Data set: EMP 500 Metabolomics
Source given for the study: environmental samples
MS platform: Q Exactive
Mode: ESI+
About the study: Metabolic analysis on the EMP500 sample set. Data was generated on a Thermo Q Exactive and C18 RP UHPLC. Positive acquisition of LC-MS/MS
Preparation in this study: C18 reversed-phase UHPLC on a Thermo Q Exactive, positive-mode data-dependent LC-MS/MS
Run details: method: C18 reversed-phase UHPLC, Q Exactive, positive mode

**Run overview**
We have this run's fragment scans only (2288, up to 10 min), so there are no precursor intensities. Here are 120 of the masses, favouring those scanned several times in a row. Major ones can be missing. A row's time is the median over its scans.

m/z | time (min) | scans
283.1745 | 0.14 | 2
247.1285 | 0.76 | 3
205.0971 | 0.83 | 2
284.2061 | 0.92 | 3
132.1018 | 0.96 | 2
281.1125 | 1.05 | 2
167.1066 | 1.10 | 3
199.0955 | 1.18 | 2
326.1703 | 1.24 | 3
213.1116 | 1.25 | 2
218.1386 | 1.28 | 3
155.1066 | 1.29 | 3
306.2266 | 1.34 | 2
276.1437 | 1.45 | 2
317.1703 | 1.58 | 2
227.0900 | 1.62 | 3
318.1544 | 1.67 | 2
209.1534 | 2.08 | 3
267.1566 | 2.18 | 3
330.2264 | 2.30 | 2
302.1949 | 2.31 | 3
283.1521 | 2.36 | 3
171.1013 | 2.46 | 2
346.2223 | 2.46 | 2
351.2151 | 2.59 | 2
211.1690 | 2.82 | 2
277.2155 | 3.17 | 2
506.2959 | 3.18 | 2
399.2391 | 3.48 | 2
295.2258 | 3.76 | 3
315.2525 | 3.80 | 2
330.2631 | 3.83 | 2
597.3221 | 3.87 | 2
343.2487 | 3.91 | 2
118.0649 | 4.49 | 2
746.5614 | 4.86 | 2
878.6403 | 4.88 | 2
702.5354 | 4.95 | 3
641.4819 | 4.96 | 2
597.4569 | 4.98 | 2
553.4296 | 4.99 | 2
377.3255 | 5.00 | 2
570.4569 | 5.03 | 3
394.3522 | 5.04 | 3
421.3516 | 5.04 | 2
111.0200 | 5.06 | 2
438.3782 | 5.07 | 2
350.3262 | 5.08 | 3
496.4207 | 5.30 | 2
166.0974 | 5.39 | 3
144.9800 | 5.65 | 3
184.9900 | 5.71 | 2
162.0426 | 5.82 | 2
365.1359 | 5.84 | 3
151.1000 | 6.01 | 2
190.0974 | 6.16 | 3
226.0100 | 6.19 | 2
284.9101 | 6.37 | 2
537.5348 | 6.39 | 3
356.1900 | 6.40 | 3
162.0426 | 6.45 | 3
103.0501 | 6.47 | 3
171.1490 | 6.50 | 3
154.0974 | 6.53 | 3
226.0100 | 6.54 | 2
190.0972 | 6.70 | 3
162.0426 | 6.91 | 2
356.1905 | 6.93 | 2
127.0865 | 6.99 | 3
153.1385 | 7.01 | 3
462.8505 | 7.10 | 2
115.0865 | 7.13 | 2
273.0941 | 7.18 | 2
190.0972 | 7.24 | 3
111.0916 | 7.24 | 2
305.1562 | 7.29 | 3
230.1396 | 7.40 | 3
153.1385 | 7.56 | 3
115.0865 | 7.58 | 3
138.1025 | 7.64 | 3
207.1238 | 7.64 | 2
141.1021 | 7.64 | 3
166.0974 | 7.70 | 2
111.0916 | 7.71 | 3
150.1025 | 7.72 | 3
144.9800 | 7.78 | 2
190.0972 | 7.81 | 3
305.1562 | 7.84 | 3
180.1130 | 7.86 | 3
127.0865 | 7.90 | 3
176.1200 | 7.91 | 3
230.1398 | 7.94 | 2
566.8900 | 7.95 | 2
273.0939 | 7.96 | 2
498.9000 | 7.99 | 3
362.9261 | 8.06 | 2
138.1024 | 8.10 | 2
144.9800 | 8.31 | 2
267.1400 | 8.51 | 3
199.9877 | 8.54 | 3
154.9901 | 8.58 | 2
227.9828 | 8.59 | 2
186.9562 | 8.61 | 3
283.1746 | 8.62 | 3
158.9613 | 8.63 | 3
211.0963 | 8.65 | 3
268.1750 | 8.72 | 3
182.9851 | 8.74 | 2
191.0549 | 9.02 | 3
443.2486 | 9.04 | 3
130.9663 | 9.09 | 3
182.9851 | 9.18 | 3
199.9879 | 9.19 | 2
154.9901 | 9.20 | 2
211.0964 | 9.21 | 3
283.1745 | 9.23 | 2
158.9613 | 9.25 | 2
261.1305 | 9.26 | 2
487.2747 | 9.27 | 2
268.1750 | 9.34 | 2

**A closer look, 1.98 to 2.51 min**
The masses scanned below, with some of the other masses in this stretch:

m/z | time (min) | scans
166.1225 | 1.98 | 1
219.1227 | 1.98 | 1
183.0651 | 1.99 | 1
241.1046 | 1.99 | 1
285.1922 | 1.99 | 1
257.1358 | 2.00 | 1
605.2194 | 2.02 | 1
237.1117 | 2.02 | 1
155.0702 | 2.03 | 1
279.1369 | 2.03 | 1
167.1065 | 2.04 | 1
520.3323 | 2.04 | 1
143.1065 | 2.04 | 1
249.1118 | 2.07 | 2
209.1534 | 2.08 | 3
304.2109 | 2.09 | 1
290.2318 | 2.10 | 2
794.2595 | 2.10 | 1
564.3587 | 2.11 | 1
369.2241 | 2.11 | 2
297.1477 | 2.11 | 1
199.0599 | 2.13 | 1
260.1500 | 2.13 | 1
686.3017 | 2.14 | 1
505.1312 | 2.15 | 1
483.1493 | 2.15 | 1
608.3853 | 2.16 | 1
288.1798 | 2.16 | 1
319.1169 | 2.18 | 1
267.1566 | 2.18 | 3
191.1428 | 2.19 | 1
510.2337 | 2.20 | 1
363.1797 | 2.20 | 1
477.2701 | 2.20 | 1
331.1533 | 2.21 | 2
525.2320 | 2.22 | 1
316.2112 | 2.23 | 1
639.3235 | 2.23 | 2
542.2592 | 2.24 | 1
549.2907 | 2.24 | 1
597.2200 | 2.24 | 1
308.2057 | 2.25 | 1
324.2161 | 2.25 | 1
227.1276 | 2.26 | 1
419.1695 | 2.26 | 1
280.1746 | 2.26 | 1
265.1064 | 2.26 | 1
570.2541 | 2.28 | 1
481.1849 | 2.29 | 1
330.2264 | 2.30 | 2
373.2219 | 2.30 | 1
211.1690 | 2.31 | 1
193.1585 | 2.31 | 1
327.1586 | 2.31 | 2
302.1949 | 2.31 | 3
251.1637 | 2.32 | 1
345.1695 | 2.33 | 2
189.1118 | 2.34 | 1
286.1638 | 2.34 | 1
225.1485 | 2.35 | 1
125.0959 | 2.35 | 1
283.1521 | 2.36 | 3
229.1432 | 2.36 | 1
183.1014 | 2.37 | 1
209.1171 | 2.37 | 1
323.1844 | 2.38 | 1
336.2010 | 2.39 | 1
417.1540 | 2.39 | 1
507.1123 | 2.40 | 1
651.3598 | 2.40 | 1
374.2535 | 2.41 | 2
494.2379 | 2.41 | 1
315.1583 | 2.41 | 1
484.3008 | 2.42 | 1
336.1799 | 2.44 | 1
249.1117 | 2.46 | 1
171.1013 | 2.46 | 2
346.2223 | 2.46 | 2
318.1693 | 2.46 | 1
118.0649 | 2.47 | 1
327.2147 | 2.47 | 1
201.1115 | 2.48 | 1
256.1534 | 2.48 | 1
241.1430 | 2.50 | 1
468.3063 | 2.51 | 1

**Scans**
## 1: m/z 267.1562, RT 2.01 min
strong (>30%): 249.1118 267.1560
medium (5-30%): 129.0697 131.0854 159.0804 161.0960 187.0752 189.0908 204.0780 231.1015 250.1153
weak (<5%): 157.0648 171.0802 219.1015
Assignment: The ion is C13H24NaO4+. This ion alone may not settle the call. Some main peaks are unassigned, so the spectrum may be mixed.

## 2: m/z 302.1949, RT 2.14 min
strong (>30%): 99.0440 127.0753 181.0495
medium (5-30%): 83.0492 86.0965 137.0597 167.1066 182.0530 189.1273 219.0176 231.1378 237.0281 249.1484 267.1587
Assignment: Ion C15H28NO5+, likely [M+NH4]+ of C15H24O5; structure open. Confidence 0.75.
Assigned peaks: 83.0492 C5H7O+ | 99.0440 C5H7O2+ | 127.0753 C7H11O2+ loss of C8H17NO3 | 137.0597 C8H9O2+ | 167.1066 C10H15O2+ loss of C5H13NO3 | 189.1273 C13H17O+ | 231.1378 C15H19O2+ | 249.1484 C15H21O3+ loss of 2 H2O + NH3 | 267.1587 C15H23O4+ loss of H2O + NH3

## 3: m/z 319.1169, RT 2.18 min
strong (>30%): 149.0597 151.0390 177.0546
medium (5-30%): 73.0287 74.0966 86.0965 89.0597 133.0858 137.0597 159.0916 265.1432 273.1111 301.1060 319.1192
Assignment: Ion C17H19O6+, likely [M+H]+ of C17H18O6; structure open. Confidence 0.89.
Assigned peaks: 73.0287 C3H5O2+ | 89.0597 C4H9O2+ | 133.0858 C6H13O3+ loss of C11H6O3 | 137.0597 C8H9O2+ loss of C9H10O4 | 149.0597 C9H9O2+ loss of C8H10O4 | 151.0390 C8H7O3+ loss of C9H12O3 | 177.0546 C10H9O3+ loss of C7H10O3 | 273.1111 C16H17O4+ loss of CH2O2 | 301.1060 C17H17O5+ loss of H2O | 319.1192 C17H19O6+ (precursor)

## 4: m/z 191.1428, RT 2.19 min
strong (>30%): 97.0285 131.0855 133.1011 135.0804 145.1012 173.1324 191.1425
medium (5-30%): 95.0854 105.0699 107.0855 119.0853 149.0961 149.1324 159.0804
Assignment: The ion is C13H19O+. Confidence 1.00.
Assigned peaks: 95.0854 C7H11+ loss of C6H8O | 105.0699 C8H9+ loss of C5H10O | 107.0855 C8H11+ loss of C5H8O | 119.0853 C9H11+ loss of C4H8O | 131.0855 C10H11+ loss of C3H8O | 133.1011 C10H13+ loss of C3H6O | 135.0804 C9H11O+ loss of C4H8 | 145.1012 C11H13+ loss of C2H6O | 149.0961 C10H13O+ loss of C3H6 | 149.1324 C11H17+ loss of C2H2O | 173.1324 C13H17+ loss of H2O | 191.1425 C13H19O+ (precursor)

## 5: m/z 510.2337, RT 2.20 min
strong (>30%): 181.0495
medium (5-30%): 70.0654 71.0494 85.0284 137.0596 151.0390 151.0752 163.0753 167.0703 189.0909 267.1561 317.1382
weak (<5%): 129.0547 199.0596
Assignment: Ion C25H36NO10+, likely [M+NH4]+ of C25H32O10; structure open. This scan alone may not settle the call. Confidence 0.76.
Assigned peaks: 71.0494 C4H7O+ | 85.0284 C4H5O2+ | 137.0596 C8H9O2+ | 151.0390 C8H7O3+ | 151.0752 C9H11O2+ | 163.0753 C10H11O2+ | 167.0703 C9H11O3+ | 181.0495 C9H9O4+ | 189.0909 C12H13O2+ | 317.1382 C18H21O5+ loss of C7H15NO5

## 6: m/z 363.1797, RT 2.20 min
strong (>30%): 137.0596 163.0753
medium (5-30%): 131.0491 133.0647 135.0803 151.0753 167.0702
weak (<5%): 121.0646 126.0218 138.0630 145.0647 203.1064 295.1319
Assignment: Level 3: C20H26O6 | [M+H]+ | Secoisolariciresinol or isomer | COc1cc(CC(CO)C(CO)Cc2ccc(O)c(OC)c2)ccc1O.
Assigned peaks: 131.0491 C9H7O+ | 133.0647 C9H9O+ | 135.0803 C9H11O+ | 137.0596 C8H9O2+ | 145.0647 C10H9O+ | 151.0753 C9H11O2+ | 163.0753 C10H11O2+ | 203.1064 C13H15O2+ loss of C7H12O4

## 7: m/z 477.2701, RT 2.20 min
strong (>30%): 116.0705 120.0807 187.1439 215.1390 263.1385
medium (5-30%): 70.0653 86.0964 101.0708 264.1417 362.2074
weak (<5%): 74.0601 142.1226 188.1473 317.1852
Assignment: Ion C24H37N4O6+, likely [M+H]+ of C24H36N4O6; structure open. Confidence 0.99.
Assigned peaks: 70.0653 C4H8N+ | 86.0964 C5H12N+ | 101.0708 C4H9N2O+ | 116.0705 C5H10NO2+ | 120.0807 C8H10N+ | 187.1439 C9H19N2O2+ | 215.1390 C10H19N2O3+ | 263.1385 C14H19N2O3+ | 317.1852 C18H25N2O3+ loss of C6H12N2O3 | 362.2074 C19H28N3O4+ loss of C5H9NO2
Structure candidates for C24H36N4O6 [M+H]+, most likely first: CCC(C)C(NC(=O)C(N)C(C)O)C(=O)NC(Cc1ccccc1)C(=O)N1CCCC1C(=O)O (in silico) (0.19) | CC(C)CC(NC(=O)C(N)C(C)O)C(=O)NC(Cc1ccccc1)C(=O)N1CCCC1C(=O)O (in silico) (0.03) | none of these (0.78)

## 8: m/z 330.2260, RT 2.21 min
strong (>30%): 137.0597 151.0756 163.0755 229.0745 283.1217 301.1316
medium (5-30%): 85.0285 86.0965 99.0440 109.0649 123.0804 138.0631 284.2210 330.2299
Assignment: The ion is C17H32NO5+. This scan alone may not settle the call. Confidence 0.92.
Assigned peaks: 85.0285 C4H5O2+ | 86.0965 C5H12N+ | 99.0440 C5H7O2+ | 109.0649 C7H9O+ | 123.0804 C8H11O+ | 137.0597 C8H9O2+ | 151.0756 C9H11O2+ | 163.0755 C10H11O2+ | 284.2210 C16H30NO3+ loss of CH2O2 | 330.2299 C17H32NO5+ (precursor)

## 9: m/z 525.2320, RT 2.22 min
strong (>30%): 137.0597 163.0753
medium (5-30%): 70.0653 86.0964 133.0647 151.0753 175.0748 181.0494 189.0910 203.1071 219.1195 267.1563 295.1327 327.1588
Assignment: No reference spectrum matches. No confident formula. Small ions: 86.0964 C5H12N+, 70.0653 C4H8N+.

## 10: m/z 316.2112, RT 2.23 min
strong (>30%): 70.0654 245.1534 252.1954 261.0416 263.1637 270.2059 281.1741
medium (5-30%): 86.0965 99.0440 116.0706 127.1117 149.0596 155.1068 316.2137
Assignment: The ion is C16H30NO5+. Confidence 0.99.
Assigned peaks: 99.0440 C5H7O2+ | 127.1117 C8H15O+ loss of C8H15NO4 | 149.0596 C9H9O2+ | 155.1068 C9H15O2+ loss of C7H15NO3 | 245.1534 C16H21O2+ | 252.1954 C15H26NO2+ loss of CH2O2 + H2O | 263.1637 C16H23O3+ loss of 2 H2O + NH3 | 270.2059 C15H28NO3+ loss of CH2O2 | 281.1741 C16H25O4+ loss of H2O + NH3 | 316.2137 C16H30NO5+ (precursor)

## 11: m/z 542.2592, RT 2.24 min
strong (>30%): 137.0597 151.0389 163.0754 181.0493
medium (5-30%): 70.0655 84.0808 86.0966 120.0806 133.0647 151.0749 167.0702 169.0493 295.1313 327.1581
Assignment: Tentatively Secoisolariciresinol monoglucoside, COc1cc(CC(CO)C(COC2OC(CO)C(O)C(O)C2O)Cc2ccc(O)c(OC)c2)ccc1O or a related isomer (C26H36O11, [M+NH4]+). Confidence 0.52.
Assigned peaks: 133.0647 C9H9O+ | 137.0597 C8H9O2+ | 151.0389 C8H7O3+ | 151.0749 C9H11O2+ | 163.0754 C10H11O2+ | 167.0702 C9H11O3+ | 169.0493 C8H9O4+ | 181.0493 C9H9O4+
Structure candidates for C26H36O11 [M+NH4]+, most likely first: Secoisolariciresinol monoglucoside, COc1cc(CC(CO)C(COC2OC(CO)C(O)C(O)C2O)Cc2ccc(O)c(OC)c2)ccc1O (0.41) | COc1cc(CC(CO)C(CO)Cc2ccc(OC3OC(CO)C(O)C(O)C3O)c(OC)c2)ccc1O (0.04) | none of these (0.55)

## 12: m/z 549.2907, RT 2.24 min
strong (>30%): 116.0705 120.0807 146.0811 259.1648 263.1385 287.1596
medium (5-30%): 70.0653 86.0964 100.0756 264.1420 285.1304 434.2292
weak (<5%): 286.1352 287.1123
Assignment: Ion C27H41N4O8+, likely [M+H]+ of C27H40N4O8; structure open. Confidence 0.96. Class: Carboxylic acids and derivatives.
Assigned peaks: 70.0653 C4H8N+ | 86.0964 C5H12N+ | 100.0756 C5H10NO+ | 116.0705 C5H10NO2+ | 120.0807 C8H10N+ | 146.0811 C6H12NO3+ | 259.1648 C12H23N2O4+ | 263.1385 C14H19N2O3+ | 287.1123 C13H19O7+ | 287.1596 C13H23N2O5+ | 434.2292 C22H32N3O6+ loss of C5H9NO2

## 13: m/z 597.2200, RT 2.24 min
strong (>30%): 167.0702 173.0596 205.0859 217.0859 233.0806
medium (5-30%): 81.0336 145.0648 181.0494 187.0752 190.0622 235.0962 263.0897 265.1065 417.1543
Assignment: Tentative composition C32H32F3N2O6+. Confidence 0.61.
Assigned peaks: 81.0336 C5H5O+ | 145.0648 C10H9O+ | 167.0702 C9H11O3+ | 173.0596 C11H9O2+ | 181.0494 C9H9O4+ | 187.0752 C12H11O2+ | 190.0622 C11H10O3+• | 205.0859 C12H13O3+ | 217.0859 C13H13O3+ | 233.0806 C13H13O4+ | 235.0962 C13H15O4+ | 263.0897 C12H14F3O3+ | 265.1065 C14H17O5+

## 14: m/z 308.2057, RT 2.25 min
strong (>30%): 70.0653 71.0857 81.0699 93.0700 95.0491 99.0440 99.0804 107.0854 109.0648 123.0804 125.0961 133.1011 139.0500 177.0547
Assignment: Tentative composition C14H30NO6+. This ion alone may not settle the call. Confidence 0.69.
Assigned peaks: 70.0653 C4H8N+ | 71.0857 C5H11+ | 81.0699 C6H9+ | 93.0700 C7H9+ | 95.0491 C6H7O+ | 99.0440 C5H7O2+ | 99.0804 C6H11O+ | 107.0854 C8H11+ | 109.0648 C7H9O+ | 123.0804 C8H11O+ | 125.0961 C8H13O+ | 133.1011 C10H13+

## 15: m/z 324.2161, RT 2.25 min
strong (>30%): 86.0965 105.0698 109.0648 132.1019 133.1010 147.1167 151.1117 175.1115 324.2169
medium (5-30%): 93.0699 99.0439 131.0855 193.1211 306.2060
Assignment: [M+H]+ of C18H29NO4; probably JA-L-Ile, CCC=CCC1C(=O)CCC1CC(=O)NC(C(=O)O)C(C)CC or a near isomer. Confidence 0.88.
Assigned peaks: 86.0965 C5H12N+ | 93.0699 C7H9+ | 99.0439 C5H7O2+ | 105.0698 C8H9+ | 109.0648 C7H9O+ | 131.0855 C10H11+ loss of C8H19NO4 | 132.1019 C6H14NO2+ loss of C12H16O2 | 133.1010 C10H13+ loss of C8H17NO4 | 147.1167 C11H15+ loss of C7H15NO4 | 151.1117 C10H15O+ loss of C8H15NO3 | 175.1115 C12H15O+ loss of C6H15NO3 | 306.2060 C18H28NO3+ loss of H2O | 324.2169 C18H30NO4+ (precursor)

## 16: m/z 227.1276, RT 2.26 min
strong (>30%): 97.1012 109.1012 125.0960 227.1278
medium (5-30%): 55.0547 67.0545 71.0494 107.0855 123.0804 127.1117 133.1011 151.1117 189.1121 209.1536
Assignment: Ion C12H19O4+, likely [M+H]+ of C12H18O4; structure open. Confidence 0.75.
Assigned peaks: 55.0547 C4H7+ loss of C8H12O4 | 67.0545 C5H7+ loss of C7H12O4 | 71.0494 C4H7O+ loss of C8H12O3 | 97.1012 C7H13+ loss of C5H6O4 | 107.0855 C8H11+ loss of C4H8O4 | 109.1012 C8H13+ loss of C4H6O4 | 123.0804 C8H11O+ loss of C4H8O3 | 125.0960 C8H13O+ loss of C4H6O3 | 127.1117 C8H15O+ loss of C4H4O3 | 133.1011 C10H13+ loss of C2H6O4 | 151.1117 C10H15O+ loss of C2H4O3 | 189.1121 C9H17O4+ loss of C3H2 | 227.1278 C12H19O4+ (precursor)

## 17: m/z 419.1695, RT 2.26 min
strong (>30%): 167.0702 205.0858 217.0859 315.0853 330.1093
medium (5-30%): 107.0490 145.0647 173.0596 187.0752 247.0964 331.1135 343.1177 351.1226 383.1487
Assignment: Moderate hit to syringaresinol, COc1cc(C2OCC3C(c4cc(OC)c(O)c(OC)c4)OCC23)cc(OC)c1O; C22H26O8 as [M+H]+. The formula is firmer than the structure.
Assigned peaks: 107.0490 C7H7O+ | 145.0647 C10H9O+ | 167.0702 C9H11O3+ | 173.0596 C11H9O2+ | 187.0752 C12H11O2+ | 205.0858 C12H13O3+ | 217.0859 C13H13O3+ | 247.0964 C14H15O4+ loss of C8H12O4 | 315.0853 C17H15O6+ loss of C5H12O2 | 330.1093 C18H18O6+• | 343.1177 C19H19O6+ loss of C3H8O2 | 351.1226 C21H19O5+

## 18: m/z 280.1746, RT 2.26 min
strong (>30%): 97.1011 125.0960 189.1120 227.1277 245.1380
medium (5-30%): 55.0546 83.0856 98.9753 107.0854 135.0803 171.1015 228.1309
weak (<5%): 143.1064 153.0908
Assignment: Ion C12H26NO6+, likely [M+NH4]+ of C12H22O6; structure open. Confidence 0.99.
Assigned peaks: 55.0546 C4H7+ | 83.0856 C6H11+ loss of C6H15NO6 | 97.1011 C7H13+ loss of C5H13NO6 | 107.0854 C8H11+ | 125.0960 C8H13O+ | 135.0803 C9H11O+ | 143.1064 C8H15O2+ loss of C4H11NO4 | 153.0908 C9H13O2+ | 171.1015 C9H15O3+ | 189.1120 C9H17O4+ loss of C3H9NO2 | 227.1277 C12H19O4+ loss of 2 H2O + NH3 | 245.1380 C12H21O5+ loss of H2O + NH3

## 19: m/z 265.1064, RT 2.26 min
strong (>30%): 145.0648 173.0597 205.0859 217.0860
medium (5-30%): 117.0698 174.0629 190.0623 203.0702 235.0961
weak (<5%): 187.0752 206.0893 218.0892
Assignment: The ion is C14H17O5+. Confidence 1.00.
Assigned peaks: 117.0698 C9H9+ loss of C5H8O5 | 145.0648 C10H9O+ loss of C4H8O4 | 173.0597 C11H9O2+ loss of C3H8O3 | 190.0623 C11H10O3+• | 203.0702 C12H11O3+ loss of C2H6O2 | 205.0859 C12H13O3+ loss of C2H4O2 | 217.0860 C13H13O3+ loss of CH4O2 | 235.0961 C13H15O4+ loss of CH2O

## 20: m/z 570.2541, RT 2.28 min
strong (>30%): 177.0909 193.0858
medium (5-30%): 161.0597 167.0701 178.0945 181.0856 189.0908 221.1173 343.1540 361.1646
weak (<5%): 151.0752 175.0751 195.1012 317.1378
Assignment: Tentatively COc1cc(C2Oc3c(OC)cc(CCCO)cc3C2COC2OC(CO)C(O)C(O)C2O)cc(OC)c1O or a related isomer (C27H36O12, [M+NH4]+). Confidence 0.52.
Assigned peaks: 161.0597 C10H9O2+ | 167.0701 C9H11O3+ | 175.0751 C11H11O2+ | 177.0909 C11H13O2+ | 181.0856 C10H13O3+ | 189.0908 C12H13O2+ | 193.0858 C11H13O3+ | 221.1173 C13H17O3+ | 343.1540 C20H23O5+ | 361.1646 C20H25O6+
Structure candidates for C27H36O12 [M+NH4]+, most likely first: COc1cc(C2Oc3c(OC)cc(CCCO)cc3C2COC2OC(CO)C(O)C(O)C2O)cc(OC)c1O (0.25) | none of these (0.75)

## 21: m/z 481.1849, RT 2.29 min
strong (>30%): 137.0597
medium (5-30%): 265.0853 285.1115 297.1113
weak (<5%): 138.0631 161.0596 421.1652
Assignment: Ion C27H29O8+, likely [M+H]+ of C27H28O8; structure open. Confidence 0.78.
Assigned peaks: 137.0597 C8H9O2+ | 265.0853 C17H13O3+ | 285.1115 C17H17O4+ loss of C10H12O4 | 297.1113 C18H17O4+ loss of C9H12O4

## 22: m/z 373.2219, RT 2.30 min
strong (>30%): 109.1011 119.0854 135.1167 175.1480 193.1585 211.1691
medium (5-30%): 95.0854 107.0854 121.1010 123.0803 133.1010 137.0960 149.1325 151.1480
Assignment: Ion C19H33O7+, likely [M+H]+ of C19H32O7; structure open. Confidence 0.98.
Assigned peaks: 95.0854 C7H11+ | 107.0854 C8H11+ | 109.1011 C8H13+ | 119.0854 C9H11+ | 121.1010 C9H13+ | 123.0803 C8H11O+ | 133.1010 C10H13+ | 135.1167 C10H15+ | 137.0960 C9H13O+ | 149.1325 C11H17+ | 151.1480 C11H19+ | 175.1480 C13H19+ loss of C6H14O7 | 193.1585 C13H21O+ loss of C6H12O6 | 211.1691 C13H23O2+ loss of C6H10O5
Structure candidates for C19H32O7 [M+H]+, most likely first: CC1=CC(=O)CC(C)(C)C1CCC(C)OC1OC(CO)C(O)C(O)C1O (0.12) | none of these (0.88)

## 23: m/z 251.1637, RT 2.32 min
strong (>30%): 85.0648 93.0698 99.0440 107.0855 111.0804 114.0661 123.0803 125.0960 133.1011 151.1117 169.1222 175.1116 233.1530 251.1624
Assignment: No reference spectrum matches. No confident formula. Mass differences fit H2O to 233.1530. Small ions: 169.1222 C10H17O2+, 151.1117 C10H15O+, 133.1011 C10H13+, 125.0960 C8H13O+, 123.0803 C8H11O+, 111.0804 C7H11O+, 107.0855 C8H11+, 99.0440 C5H7O2+, 93.0698 C7H9+, 85.0648 C5H9O+.

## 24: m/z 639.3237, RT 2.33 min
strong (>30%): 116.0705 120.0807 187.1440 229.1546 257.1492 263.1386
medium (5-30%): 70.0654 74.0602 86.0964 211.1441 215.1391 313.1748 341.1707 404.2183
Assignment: Ion C30H47N4O11+, likely [M+H]+ of C30H46N4O11; structure open. This scan alone may not settle the call. Confidence 0.86.
Assigned peaks: 70.0654 C4H8N+ | 74.0602 C3H8NO+ | 86.0964 C5H12N+ | 116.0705 C5H10NO2+ | 120.0807 C8H10N+ | 187.1440 C9H19N2O2+ | 211.1441 C11H19N2O2+ | 215.1391 C10H19N2O3+ | 229.1546 C11H21N2O3+ | 257.1492 C12H21N2O4+ | 263.1386 C14H19N2O3+ | 313.1748 C15H25N2O5+ | 341.1707 C16H25N2O6+ | 404.2183 C21H30N3O5+
Structure candidates for C30H46N4O11 [M+H]+, most likely first: CC(C)CC(NC(=O)C(NCC(=O)C(O)C(O)C(O)CO)C(C)O)C(=O)NC(Cc1ccccc1)C(=O)N1CCCC1C(=O)O (in silico) (0.15) | none of these (0.85)

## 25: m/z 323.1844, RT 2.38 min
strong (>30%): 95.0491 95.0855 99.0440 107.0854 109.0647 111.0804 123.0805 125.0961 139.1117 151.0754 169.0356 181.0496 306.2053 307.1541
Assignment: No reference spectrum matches. No confident formula. Small ions: 139.1117 C9H15O+, 125.0961 C8H13O+, 123.0805 C8H11O+, 111.0804 C7H11O+, 109.0647 C7H9O+, 107.0854 C8H11+, 99.0440 C5H7O2+, 95.0855 C7H11+, 95.0491 C6H7O+.

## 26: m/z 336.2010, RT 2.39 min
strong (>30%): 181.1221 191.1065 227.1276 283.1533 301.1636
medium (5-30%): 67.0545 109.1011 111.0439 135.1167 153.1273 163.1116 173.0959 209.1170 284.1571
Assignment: A weak lead: MG 12:2;O3, C15H26O7, [M+NH4]+. Confidence 0.51.
Assigned peaks: 67.0545 C5H7+ | 109.1011 C8H13+ | 111.0439 C6H7O2+ | 135.1167 C10H15+ | 153.1273 C10H17O+ loss of C5H13NO6 | 163.1116 C11H15O+ | 173.0959 C12H13O+ | 181.1221 C11H17O2+ | 191.1065 C12H15O2+ | 209.1170 C12H17O3+ | 227.1276 C12H19O4+ | 283.1533 C15H23O5+ loss of 2 H2O + NH3 | 301.1636 C15H25O6+ loss of H2O + NH3

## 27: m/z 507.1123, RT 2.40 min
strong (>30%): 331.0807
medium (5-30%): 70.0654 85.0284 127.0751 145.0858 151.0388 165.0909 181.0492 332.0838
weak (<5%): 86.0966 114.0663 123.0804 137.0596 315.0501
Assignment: [M+H]+ of C23H22O13; probably 7-GlcA tricin, COc1cc(-c2cc(=O)c3c(O)cc(OC4OC(C(=O)O)C(O)C(O)C4O)cc3o2)cc(OC)c1O or a near isomer. Confidence 0.77.
Assigned peaks: 85.0284 C4H5O2+ | 127.0751 C7H11O2+ | 137.0596 C8H9O2+ | 145.0858 C7H13O3+ | 151.0388 C8H7O3+ | 165.0909 C10H13O2+ | 181.0492 C9H9O4+ | 331.0807 C17H15O7+ loss of C6H8O6

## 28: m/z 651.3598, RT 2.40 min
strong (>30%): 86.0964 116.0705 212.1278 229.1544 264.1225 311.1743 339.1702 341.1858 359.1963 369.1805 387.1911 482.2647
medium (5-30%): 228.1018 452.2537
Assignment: Tentative composition C32H51N4O10+. Confidence 0.64.
Assigned peaks: 86.0964 C5H12N+ | 116.0705 C5H10NO2+ | 212.1278 C11H18NO3+ | 228.1018 C14H14NO2+ | 229.1544 C11H21N2O3+ | 264.1225 C14H18NO4+ | 311.1743 C19H23N2O2+ | 339.1702 C20H23N2O3+ | 341.1858 C20H25N2O3+ | 359.1963 C20H27N2O4+ | 369.1805 C21H25N2O4+ | 387.1911 C21H27N2O5+ | 482.2647 C29H38O6+•

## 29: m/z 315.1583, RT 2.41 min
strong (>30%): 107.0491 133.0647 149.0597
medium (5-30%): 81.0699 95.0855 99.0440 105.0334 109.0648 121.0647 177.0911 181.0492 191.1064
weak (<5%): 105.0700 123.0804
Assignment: Tentative composition C19H23O4+. Confidence 0.55.
Assigned peaks: 81.0699 C6H9+ | 95.0855 C7H11+ | 99.0440 C5H7O2+ | 105.0334 C7H5O+ | 105.0700 C8H9+ | 107.0491 C7H7O+ | 109.0648 C7H9O+ | 121.0647 C8H9O+ loss of C11H14O3 | 123.0804 C8H11O+ loss of C11H12O3 | 133.0647 C9H9O+ loss of C10H14O3 | 149.0597 C9H9O2+ loss of C10H14O2 | 177.0911 C11H13O2+ loss of C8H10O2 | 181.0492 C9H9O4+ loss of C10H14 | 191.1064 C12H15O2+ loss of C7H8O2

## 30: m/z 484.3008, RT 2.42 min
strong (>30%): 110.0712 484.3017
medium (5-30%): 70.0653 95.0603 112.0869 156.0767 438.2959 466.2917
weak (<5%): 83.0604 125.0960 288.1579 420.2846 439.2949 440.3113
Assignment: Ion C24H42N3O7+, likely [M+H]+ of C24H41N3O7; structure open. This scan alone may not settle the call. Confidence 0.77.
Assigned peaks: 70.0653 C4H8N+ | 83.0604 C4H7N2+ | 95.0603 C5H7N2+ | 110.0712 C5H8N3+ | 112.0869 C5H10N3+ | 125.0960 C8H13O+ | 156.0767 C6H10N3O2+ | 420.2846 C23H38N3O4+ loss of CH2O2 + H2O | 438.2959 C23H40N3O5+ loss of CH2O2 | 440.3113 C23H42N3O5+ loss of CO2 | 466.2917 C24H40N3O6+ loss of H2O | 484.3017 C24H42N3O7+ (precursor)

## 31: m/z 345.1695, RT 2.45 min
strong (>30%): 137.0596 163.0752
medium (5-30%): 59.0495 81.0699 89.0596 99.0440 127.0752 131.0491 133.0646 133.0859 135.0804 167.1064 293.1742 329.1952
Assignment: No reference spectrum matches. No confident formula. Small ions: 135.0804 C9H11O+, 133.0859 C6H13O3+, 127.0752 C7H11O2+, 99.0440 C5H7O2+, 89.0596 C4H9O2+, 81.0699 C6H9+, 59.0495 C3H7O+. Possible markers: 89.0596 (polyethylene glycol unit).

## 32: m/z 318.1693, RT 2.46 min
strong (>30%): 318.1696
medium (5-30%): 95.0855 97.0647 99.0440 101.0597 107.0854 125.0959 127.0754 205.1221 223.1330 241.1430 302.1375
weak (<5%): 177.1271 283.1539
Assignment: Tentative composition C18H24NO4+. Confidence 0.82.
Assigned peaks: 95.0855 C7H11+ | 97.0647 C6H9O+ | 99.0440 C5H7O2+ | 101.0597 C5H9O2+ | 107.0854 C8H11+ | 125.0959 C8H13O+ loss of C10H11NO3 | 127.0754 C7H11O2+ loss of C11H13NO2 | 177.1271 C12H17O+ loss of C6H7NO3 | 205.1221 C13H17O2+ loss of C5H7NO2 | 223.1330 C13H19O3+ loss of C5H5NO | 241.1430 C13H21O4+ loss of C5H3N | 302.1375 C17H20NO4+ loss of CH4 | 318.1696 C18H24NO4+ (precursor)

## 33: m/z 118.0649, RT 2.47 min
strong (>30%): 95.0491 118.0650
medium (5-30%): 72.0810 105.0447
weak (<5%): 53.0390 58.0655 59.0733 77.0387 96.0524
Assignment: Tentative composition C8H8N+.

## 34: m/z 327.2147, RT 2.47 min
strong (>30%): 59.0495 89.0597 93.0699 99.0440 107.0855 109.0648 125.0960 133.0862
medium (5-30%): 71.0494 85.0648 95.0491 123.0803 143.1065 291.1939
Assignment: Ion C18H31O5+, likely [M+H]+ of C18H30O5; structure open. Confidence 0.83.
Assigned peaks: 59.0495 C3H7O+ | 71.0494 C4H7O+ | 85.0648 C5H9O+ | 93.0699 C7H9+ | 95.0491 C6H7O+ | 99.0440 C5H7O2+ | 107.0855 C8H11+ | 109.0648 C7H9O+ | 123.0803 C8H11O+ | 125.0960 C8H13O+ | 143.1065 C8H15O2+ loss of C10H16O3

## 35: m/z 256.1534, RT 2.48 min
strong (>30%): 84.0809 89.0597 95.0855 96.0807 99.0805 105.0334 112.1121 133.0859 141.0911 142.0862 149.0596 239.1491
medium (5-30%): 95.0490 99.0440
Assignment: The ion is C13H22NO4+. This scan alone may not settle the call. Confidence 0.94.
Assigned peaks: 89.0597 C4H9O2+ loss of C9H13NO2 | 95.0490 C6H7O+ loss of C7H15NO3 | 95.0855 C7H11+ loss of C6H11NO4 | 99.0440 C5H7O2+ loss of C8H15NO2 | 99.0805 C6H11O+ loss of C7H11NO3 | 105.0334 C7H5O+ | 133.0859 C6H13O3+ loss of C7H9NO | 141.0911 C8H13O2+ loss of C5H9NO2

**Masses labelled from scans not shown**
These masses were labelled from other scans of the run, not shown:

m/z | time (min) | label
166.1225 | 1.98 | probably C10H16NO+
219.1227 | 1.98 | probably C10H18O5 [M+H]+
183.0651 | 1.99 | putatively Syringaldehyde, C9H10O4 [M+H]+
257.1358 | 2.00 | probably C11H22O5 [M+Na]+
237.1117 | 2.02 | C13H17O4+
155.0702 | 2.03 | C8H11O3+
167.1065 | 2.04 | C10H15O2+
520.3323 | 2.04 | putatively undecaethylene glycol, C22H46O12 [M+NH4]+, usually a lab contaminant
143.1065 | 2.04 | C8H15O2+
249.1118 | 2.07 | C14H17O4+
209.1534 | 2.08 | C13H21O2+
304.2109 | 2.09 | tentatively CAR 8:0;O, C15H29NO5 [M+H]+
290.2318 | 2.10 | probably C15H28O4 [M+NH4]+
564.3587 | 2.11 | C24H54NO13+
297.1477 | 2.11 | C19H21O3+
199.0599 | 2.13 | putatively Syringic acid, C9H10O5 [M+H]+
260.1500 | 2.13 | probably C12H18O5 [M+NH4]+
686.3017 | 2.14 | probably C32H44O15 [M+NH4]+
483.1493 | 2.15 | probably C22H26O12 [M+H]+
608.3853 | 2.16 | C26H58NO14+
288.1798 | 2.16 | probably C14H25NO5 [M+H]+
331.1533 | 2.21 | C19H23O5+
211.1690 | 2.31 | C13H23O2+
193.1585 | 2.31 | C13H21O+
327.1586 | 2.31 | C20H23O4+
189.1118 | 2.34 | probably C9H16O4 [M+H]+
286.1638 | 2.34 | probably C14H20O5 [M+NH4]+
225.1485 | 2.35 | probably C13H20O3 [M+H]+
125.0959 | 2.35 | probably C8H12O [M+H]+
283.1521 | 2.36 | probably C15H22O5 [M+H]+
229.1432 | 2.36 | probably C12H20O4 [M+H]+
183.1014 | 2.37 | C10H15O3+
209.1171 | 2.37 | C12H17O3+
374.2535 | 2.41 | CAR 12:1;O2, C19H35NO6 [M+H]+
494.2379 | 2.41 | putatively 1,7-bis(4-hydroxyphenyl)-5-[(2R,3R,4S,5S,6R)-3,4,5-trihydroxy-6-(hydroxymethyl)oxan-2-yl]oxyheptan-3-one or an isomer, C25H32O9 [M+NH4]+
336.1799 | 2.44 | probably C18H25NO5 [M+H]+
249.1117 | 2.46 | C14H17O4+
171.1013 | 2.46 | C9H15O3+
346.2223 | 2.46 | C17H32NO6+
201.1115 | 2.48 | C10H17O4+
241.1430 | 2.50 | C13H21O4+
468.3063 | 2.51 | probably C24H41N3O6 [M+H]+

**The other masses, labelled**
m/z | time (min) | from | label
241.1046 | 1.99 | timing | probably [M+Na]+ of the molecule that gives 219.1227 (C10H18O5)
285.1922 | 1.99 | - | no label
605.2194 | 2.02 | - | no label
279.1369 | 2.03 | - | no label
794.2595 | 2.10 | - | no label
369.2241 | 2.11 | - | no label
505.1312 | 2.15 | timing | probably [M+Na]+ of the molecule that gives 483.1493 (C22H26O12)
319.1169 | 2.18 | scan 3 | probably C17H18O6 [M+H]+
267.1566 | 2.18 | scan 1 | probably C13H24NaO4+ (the spectrum may be mixed)
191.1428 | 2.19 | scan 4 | C13H19O+
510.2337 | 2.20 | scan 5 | probably C25H32O10 [M+NH4]+
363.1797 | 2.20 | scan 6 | tentatively Secoisolariciresinol or an isomer, C20H26O6 [M+H]+
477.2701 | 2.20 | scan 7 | probably C24H36N4O6 [M+H]+
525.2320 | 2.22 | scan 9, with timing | probably [M+H]+ of the molecule that gives 542.2592 (tentatively Secoisolariciresinol monoglucoside or an isomer)
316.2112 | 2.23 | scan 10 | C16H30NO5+
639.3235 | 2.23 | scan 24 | probably C30H46N4O11 [M+H]+
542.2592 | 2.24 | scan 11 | tentatively Secoisolariciresinol monoglucoside or an isomer, C26H36O11 [M+NH4]+
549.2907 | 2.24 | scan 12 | probably C27H40N4O8 [M+H]+
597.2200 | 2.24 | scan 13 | tentatively C32H32F3N2O6+
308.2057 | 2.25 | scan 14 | tentatively C14H30NO6+
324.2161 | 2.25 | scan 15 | likely JA-L-Ile or an isomer, C18H29NO4 [M+H]+
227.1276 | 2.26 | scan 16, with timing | probably [M+H-2H2O]+ of the molecule that gives 280.1746 (C12H22O6)
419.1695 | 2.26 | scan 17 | tentatively syringaresinol or an isomer, C22H26O8 [M+H]+
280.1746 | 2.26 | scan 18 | probably C12H22O6 [M+NH4]+
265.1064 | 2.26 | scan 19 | C14H17O5+
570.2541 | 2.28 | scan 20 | tentatively COc1cc(C2Oc3c(OC)cc(CCCO)cc3C2COC2OC(CO)C(O)C(O)C2O)cc(OC)c1O or an isomer, C27H36O12 [M+NH4]+
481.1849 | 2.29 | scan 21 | probably C27H28O8 [M+H]+
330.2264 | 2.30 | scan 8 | probably C17H32NO5+
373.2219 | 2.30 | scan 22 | probably C19H32O7 [M+H]+
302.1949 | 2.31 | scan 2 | probably C15H24O5 [M+NH4]+
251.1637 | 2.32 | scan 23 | no label
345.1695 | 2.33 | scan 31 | no label
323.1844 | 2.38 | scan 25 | no label
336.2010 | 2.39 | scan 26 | tentatively MG 12:2;O3, C15H26O7 [M+NH4]+
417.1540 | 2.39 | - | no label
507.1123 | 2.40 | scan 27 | likely 7-GlcA tricin or an isomer, C23H22O13 [M+H]+
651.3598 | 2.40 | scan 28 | tentatively C32H51N4O10+
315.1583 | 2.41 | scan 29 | tentatively C19H23O4+
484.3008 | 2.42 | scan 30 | probably C24H41N3O7 [M+H]+
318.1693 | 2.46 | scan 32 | tentatively C18H24NO4+
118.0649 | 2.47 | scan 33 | tentatively C8H8N+
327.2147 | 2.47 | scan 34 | probably C18H30O5 [M+H]+
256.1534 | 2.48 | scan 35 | probably C13H22NO4+

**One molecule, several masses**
- At 1.98 min, 2 masses probably come from one molecule, C10H18O5: 219.1227 [M+H]+ and 241.1046 [M+Na]+.
- At 2.15 min, 2 masses probably come from one molecule, C22H26O12: 483.1493 [M+H]+ and 505.1312 [M+Na]+.
- At 2.24 min, 2 masses probably come from one molecule, tentatively Secoisolariciresinol monoglucoside or an isomer (C26H36O11): 542.2592 [M+NH4]+ and 525.2320 [M+H]+.
- At 2.26 min, 2 masses probably come from one molecule, C12H22O6: 280.1746 [M+NH4]+ and 227.1276 [M+H-2H2O]+.